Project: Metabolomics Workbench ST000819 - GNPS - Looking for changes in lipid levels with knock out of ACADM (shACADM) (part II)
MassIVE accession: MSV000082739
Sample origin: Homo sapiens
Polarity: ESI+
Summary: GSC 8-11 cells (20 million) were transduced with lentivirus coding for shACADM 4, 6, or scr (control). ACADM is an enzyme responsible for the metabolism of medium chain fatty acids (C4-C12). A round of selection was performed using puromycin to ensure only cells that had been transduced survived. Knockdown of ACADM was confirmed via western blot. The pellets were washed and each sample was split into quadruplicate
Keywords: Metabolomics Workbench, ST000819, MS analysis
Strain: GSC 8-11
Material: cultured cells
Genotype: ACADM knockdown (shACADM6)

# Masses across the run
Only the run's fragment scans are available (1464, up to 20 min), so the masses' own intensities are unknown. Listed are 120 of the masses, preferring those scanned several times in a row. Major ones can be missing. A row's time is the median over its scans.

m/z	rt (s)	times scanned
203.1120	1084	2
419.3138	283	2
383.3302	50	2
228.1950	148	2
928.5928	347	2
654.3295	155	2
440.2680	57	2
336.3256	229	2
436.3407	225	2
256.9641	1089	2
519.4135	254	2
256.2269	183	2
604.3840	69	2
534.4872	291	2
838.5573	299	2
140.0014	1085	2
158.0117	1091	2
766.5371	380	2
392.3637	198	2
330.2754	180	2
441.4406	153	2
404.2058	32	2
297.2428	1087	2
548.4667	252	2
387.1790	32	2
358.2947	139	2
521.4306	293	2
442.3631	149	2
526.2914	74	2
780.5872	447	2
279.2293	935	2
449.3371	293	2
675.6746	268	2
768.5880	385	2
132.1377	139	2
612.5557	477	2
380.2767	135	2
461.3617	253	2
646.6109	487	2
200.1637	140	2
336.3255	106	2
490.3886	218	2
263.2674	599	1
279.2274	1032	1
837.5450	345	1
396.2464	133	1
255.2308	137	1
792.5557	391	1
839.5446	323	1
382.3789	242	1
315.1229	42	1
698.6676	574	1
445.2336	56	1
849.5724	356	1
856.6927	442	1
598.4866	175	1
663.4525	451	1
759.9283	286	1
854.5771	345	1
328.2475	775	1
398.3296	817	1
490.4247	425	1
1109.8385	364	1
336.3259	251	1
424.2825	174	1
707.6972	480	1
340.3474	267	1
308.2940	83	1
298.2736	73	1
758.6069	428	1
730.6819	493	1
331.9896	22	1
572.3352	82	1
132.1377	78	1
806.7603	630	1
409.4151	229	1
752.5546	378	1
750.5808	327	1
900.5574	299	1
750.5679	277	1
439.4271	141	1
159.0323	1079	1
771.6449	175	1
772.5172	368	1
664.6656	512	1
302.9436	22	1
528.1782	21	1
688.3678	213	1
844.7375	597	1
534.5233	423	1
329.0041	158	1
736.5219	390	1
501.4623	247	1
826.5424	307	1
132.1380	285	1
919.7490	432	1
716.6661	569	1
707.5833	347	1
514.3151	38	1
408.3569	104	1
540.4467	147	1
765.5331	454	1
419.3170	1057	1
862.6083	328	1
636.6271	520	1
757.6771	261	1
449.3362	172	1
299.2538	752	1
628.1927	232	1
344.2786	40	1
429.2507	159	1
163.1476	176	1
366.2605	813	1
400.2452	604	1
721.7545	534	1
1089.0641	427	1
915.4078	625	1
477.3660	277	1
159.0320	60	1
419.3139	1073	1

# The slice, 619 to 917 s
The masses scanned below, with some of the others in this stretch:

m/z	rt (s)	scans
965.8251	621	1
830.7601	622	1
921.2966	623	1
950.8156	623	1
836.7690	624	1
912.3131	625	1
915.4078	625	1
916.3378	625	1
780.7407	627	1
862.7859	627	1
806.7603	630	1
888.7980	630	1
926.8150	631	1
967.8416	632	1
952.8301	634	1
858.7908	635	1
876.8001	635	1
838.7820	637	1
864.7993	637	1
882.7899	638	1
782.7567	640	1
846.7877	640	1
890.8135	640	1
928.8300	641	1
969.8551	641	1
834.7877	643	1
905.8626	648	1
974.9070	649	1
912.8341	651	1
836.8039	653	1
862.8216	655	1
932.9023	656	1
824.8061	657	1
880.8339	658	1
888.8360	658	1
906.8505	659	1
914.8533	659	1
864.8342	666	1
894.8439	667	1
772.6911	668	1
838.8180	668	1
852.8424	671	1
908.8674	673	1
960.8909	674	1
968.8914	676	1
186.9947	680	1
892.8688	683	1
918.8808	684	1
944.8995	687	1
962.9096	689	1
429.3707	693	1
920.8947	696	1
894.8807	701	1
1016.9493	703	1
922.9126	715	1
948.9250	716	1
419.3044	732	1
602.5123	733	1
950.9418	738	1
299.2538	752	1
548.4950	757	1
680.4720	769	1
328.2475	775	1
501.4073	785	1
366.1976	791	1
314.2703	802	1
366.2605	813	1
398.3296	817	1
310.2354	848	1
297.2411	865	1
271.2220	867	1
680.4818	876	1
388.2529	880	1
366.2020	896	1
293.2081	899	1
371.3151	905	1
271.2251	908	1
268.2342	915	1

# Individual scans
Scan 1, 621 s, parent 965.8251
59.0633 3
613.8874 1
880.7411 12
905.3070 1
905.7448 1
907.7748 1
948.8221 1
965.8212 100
Tentative composition C61H109N2O6+. This ion alone may not settle the call. (p = 0.55)

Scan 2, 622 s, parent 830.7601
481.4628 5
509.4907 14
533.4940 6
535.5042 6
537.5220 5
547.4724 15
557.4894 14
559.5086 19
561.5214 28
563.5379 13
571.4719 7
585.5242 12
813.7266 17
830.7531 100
Ion C53H100NO5+, likely [M+NH4]+ of C53H96O5; structure open. (p = 0.77)

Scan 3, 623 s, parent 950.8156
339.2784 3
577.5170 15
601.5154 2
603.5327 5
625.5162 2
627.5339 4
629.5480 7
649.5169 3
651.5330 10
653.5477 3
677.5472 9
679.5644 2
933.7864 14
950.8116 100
triacylglycerol; TG 58:7; C61H104O6; [M+NH4]+.

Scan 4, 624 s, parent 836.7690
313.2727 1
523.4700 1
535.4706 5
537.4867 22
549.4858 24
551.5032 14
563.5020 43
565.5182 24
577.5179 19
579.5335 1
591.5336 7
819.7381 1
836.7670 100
triacylglycerol; TG 49:1; C52H98O6; [M+NH4]+. Sum composition; the individual chains are not resolved.

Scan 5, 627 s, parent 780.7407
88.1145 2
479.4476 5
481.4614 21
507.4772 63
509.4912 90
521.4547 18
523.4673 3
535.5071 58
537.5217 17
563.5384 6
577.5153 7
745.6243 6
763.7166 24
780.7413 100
Ion C49H98NO5+, likely [M+NH4]+ of C49H94O5; structure open. (p = 0.95) Likely class: Glycerolipids.

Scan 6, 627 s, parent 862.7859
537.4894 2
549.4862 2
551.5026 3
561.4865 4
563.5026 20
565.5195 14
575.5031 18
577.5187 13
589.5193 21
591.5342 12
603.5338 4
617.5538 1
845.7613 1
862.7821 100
Lipid: TG 51:2 (C54H100O6, [M+NH4]+).

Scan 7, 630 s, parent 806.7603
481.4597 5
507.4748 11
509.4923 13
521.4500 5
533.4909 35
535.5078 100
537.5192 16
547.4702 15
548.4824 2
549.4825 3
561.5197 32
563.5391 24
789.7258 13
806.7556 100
Tentative composition C51H100NO5+.

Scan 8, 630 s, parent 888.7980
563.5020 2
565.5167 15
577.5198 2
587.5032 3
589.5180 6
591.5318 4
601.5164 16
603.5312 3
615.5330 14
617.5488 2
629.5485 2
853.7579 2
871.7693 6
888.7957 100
Lipid: TG 53:3 (C56H102O6, [M+NH4]+). Only the total of carbons and double bonds is known.

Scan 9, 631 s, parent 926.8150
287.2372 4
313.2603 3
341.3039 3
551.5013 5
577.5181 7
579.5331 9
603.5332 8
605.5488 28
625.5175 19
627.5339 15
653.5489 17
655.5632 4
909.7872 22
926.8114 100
Lipid: TG 56:5 (C59H104O6, [M+NH4]+). Only the total of carbons and double bonds is known.

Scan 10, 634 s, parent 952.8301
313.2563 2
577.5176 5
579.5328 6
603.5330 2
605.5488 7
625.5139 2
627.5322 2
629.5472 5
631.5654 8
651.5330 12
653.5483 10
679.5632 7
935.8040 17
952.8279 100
Lipid: TG 58:6 (C61H106O6, [M+NH4]+).

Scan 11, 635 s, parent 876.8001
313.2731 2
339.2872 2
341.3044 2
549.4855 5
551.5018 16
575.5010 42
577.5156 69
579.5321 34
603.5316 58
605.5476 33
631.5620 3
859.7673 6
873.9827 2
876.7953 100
[M+NH4]+ of TG 52:2, C55H102O6 (rule-based lipid annotation). Sum composition; the individual chains are not resolved.

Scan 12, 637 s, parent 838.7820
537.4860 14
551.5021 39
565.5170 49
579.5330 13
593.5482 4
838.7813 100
Lipid: TG 49:0 (C52H100O6, [M+NH4]+).

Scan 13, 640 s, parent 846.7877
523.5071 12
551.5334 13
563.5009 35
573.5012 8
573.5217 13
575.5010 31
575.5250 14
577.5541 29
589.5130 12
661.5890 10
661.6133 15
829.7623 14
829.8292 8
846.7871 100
Tentative composition C54H104NO5+. (p = 0.78) Likely class: Glycerolipids.

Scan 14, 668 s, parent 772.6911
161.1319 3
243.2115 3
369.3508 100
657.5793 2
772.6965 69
Likely the lipid CE 26:5 (C53H86O2, [M+NH4]+). (p = 0.73)

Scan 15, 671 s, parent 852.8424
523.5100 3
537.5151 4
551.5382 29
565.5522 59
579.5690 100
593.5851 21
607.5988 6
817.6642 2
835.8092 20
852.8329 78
Ion C54H110NO5+, likely [M+NH4]+ of C54H106O5; structure open. (p = 0.81)

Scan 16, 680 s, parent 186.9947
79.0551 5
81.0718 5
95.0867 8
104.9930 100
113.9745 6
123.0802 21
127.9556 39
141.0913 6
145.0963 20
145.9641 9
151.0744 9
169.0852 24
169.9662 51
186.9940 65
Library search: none. No formula scored well.

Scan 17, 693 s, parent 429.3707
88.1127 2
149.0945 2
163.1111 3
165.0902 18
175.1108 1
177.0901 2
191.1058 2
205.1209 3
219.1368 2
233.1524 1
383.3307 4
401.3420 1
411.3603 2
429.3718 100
Level 4: C29H49O2+.

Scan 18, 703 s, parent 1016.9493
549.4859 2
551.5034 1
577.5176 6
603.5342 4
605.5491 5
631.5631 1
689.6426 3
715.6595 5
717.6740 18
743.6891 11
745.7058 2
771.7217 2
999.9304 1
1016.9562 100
Tentative composition C65H126NO6+.

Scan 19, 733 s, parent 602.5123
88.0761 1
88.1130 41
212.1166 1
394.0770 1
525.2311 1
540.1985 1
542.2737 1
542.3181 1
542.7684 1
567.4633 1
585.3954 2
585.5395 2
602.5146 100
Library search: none. Formula candidates: C38H68NO4+ 0.34. Fragments with one fitting formula: 88.1130 C5H14N+.

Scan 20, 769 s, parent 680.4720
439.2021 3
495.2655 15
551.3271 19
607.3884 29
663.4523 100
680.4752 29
Likely Tris(2,4-di-tert-butylphenyl)phosphate, CC(C)(C)c1ccc(OP(=O)(Oc2ccc(C(C)(C)C)cc2C(C)(C)C)Oc2ccc(C(C)(C)C)cc2C(C)(C)C)c(C(C)(C)C)c1 or a close isomer (C42H63O4P, [M+NH4]+). (p = 0.78). Likely class: Organic phosphoric acids and derivatives.
Structure candidates for C42H63O4P [M+NH4]+, most likely first: Tris(2,4-di-tert-butylphenyl)phosphate, CC(C)(C)c1ccc(OP(=O)(Oc2ccc(C(C)(C)C)cc2C(C)(C)C)Oc2ccc(C(C)(C)C)cc2C(C)(C)C)c(C(C)(C)C)c1 (0.36) | tris(3,5-ditert-butylphenyl) phosphate, CC(C)(C)c1cc(OP(=O)(Oc2cc(C(C)(C)C)cc(C(C)(C)C)c2)Oc2cc(C(C)(C)C)cc(C(C)(C)C)c2)cc(C(C)(C)C)c1 (0.04) | something else (0.60)

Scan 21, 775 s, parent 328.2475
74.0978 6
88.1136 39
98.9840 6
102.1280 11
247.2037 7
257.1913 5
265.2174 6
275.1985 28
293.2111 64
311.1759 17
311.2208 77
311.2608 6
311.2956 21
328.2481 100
Tentative composition C18H34NO4+. (p = 0.79)

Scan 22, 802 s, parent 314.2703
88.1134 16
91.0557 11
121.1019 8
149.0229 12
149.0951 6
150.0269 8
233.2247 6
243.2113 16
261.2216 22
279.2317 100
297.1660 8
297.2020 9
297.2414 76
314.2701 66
Ion C18H36NO3+, likely [M+NH4]+ of C18H32O3; structure open. (p = 0.85)

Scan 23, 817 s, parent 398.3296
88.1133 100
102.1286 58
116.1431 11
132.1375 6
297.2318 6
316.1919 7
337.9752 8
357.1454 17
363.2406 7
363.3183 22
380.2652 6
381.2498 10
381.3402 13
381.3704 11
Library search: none. No formula scored well. Fragments with one fitting formula: 132.1375 C7H18NO+, 116.1431 C7H18N+, 102.1286 C6H16N+.

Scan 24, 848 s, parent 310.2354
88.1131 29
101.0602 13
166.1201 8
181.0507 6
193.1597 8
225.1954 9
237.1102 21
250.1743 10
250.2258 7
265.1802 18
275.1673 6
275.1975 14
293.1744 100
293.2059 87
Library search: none. No formula scored well. Losses from the precursor: H2O + NH3 to 275.1975. Fragments with one fitting formula: 101.0602 C5H9O2+, 88.1131 C5H14N+.

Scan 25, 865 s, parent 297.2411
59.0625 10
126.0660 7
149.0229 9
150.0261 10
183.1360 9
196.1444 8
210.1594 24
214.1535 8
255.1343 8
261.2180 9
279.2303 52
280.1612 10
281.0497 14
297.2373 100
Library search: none. No formula scored well. Losses from the precursor: H2O to 279.2303.

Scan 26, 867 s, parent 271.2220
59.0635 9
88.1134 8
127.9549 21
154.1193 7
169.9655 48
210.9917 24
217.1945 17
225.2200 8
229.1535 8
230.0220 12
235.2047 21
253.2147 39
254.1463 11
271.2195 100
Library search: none. No formula scored well.

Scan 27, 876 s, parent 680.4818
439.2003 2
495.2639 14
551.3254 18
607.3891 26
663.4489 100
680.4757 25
Likely Tris(2,4-di-tert-butylphenyl)phosphate, CC(C)(C)c1ccc(OP(=O)(Oc2ccc(C(C)(C)C)cc2C(C)(C)C)Oc2ccc(C(C)(C)C)cc2C(C)(C)C)c(C(C)(C)C)c1 or a close isomer (C42H63O4P, [M+NH4]+). (p = 0.78). Likely class: Organic phosphoric acids and derivatives.
Structure candidates for C42H63O4P [M+NH4]+, most likely first: Tris(2,4-di-tert-butylphenyl)phosphate, CC(C)(C)c1ccc(OP(=O)(Oc2ccc(C(C)(C)C)cc2C(C)(C)C)Oc2ccc(C(C)(C)C)cc2C(C)(C)C)c(C(C)(C)C)c1 (0.36) | tris(3,5-ditert-butylphenyl) phosphate, CC(C)(C)c1cc(OP(=O)(Oc2cc(C(C)(C)C)cc(C(C)(C)C)c2)Oc2cc(C(C)(C)C)cc(C(C)(C)C)c2)cc(C(C)(C)C)c1 (0.04) | something else (0.60)

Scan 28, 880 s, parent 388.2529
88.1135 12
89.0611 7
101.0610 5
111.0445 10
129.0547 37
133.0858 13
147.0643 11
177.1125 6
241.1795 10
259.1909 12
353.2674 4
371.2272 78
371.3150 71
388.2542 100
Likely Octaethylene glycol, OCCOCCOCCOCCOCCOCCOCCOCCO or a close isomer (C16H34O9, [M+NH4]+). (p = 0.73).
Structure candidates for C16H34O9 [M+NH4]+, most likely first: Octaethylene glycol, OCCOCCOCCOCCOCCOCCOCCOCCO (0.37) | something else (0.63)

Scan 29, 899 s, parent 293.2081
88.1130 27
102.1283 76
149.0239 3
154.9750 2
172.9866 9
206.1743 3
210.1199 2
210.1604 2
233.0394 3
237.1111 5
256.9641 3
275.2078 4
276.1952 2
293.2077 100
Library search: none. No formula scored well. Fragments with one fitting formula: 102.1283 C6H16N+, 88.1130 C5H14N+.

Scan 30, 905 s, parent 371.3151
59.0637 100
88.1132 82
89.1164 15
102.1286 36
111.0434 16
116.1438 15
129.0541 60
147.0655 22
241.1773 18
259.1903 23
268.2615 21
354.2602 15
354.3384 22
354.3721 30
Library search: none. No formula scored well. Fragments with one fitting formula: 116.1438 C7H18N+, 102.1286 C6H16N+.

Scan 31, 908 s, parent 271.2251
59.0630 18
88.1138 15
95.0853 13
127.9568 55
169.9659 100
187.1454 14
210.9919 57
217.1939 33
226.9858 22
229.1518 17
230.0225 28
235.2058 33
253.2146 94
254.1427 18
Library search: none. No formula scored well. Losses from the precursor: H2O to 253.2146, 3 H2O to 217.1939. Fragments with one fitting formula: 95.0853 C7H11+.

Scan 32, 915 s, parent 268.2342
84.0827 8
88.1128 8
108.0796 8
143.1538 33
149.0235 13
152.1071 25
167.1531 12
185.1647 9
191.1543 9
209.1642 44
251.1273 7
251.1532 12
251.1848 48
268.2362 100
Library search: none. No formula scored well. Fragments with one fitting formula: 143.1538 C8H19N2+.

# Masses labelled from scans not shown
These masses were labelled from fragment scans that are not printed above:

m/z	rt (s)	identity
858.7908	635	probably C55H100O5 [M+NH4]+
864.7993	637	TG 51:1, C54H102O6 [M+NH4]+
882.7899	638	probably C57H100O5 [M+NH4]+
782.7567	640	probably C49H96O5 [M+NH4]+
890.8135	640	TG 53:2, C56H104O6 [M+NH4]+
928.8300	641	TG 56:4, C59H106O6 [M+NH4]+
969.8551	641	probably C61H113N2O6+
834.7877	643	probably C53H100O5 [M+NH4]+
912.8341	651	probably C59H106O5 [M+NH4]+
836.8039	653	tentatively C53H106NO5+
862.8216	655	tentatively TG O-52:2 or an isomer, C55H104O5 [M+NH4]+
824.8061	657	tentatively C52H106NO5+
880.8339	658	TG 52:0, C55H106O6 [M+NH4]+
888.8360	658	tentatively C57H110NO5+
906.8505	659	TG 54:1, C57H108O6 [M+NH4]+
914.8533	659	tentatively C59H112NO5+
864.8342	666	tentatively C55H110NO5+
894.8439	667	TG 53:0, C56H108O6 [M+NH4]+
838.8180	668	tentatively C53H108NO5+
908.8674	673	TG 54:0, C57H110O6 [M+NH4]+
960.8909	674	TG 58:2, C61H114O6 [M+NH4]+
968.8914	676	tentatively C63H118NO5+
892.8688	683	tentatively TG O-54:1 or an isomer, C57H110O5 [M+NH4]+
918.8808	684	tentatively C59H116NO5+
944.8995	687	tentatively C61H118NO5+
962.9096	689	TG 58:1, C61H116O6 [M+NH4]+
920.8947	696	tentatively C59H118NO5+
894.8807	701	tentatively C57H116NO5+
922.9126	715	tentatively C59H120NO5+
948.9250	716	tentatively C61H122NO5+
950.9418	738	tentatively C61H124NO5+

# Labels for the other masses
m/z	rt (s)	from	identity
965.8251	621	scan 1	tentatively C61H109N2O6+
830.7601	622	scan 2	probably C53H96O5 [M+NH4]+
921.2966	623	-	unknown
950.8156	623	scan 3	TG 58:7, C61H104O6 [M+NH4]+
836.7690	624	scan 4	TG 49:1, C52H98O6 [M+NH4]+
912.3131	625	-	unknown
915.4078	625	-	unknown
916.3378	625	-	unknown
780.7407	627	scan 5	probably C49H94O5 [M+NH4]+
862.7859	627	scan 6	TG 51:2, C54H100O6 [M+NH4]+
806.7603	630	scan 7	tentatively C51H100NO5+
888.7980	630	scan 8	TG 53:3, C56H102O6 [M+NH4]+
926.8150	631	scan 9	TG 56:5, C59H104O6 [M+NH4]+
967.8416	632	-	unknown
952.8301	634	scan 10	TG 58:6, C61H106O6 [M+NH4]+
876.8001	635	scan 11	TG 52:2, C55H102O6 [M+NH4]+
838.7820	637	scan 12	TG 49:0, C52H100O6 [M+NH4]+
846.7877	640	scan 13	tentatively C54H104NO5+
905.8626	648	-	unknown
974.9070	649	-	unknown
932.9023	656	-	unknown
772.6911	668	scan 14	likely CE 26:5, C53H86O2 [M+NH4]+
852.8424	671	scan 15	probably C54H106O5 [M+NH4]+
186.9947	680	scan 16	unknown
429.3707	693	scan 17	C29H49O2+
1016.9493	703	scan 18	tentatively C65H126NO6+
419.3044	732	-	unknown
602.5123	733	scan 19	unknown
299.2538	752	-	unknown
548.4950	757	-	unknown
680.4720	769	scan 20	likely Tris(2,4-di-tert-butylphenyl)phosphate or an isomer, C42H63O4P [M+NH4]+, usually a lab contaminant
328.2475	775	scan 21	tentatively C18H34NO4+
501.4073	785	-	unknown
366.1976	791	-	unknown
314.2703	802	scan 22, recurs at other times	probably C18H32O3 [M+NH4]+ (perhaps background, or a peak's tail)
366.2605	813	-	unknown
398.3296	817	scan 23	unknown
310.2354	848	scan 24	unknown
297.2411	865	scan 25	unknown
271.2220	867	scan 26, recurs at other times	unknown (perhaps background, or a peak's tail)
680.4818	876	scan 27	likely Tris(2,4-di-tert-butylphenyl)phosphate or an isomer, C42H63O4P [M+NH4]+, usually a lab contaminant
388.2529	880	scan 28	likely Octaethylene glycol or an isomer, C16H34O9 [M+NH4]+, usually a lab contaminant
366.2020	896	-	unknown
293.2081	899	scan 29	unknown
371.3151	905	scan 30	unknown
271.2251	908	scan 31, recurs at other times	unknown (perhaps background, or a peak's tail)
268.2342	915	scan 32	unknown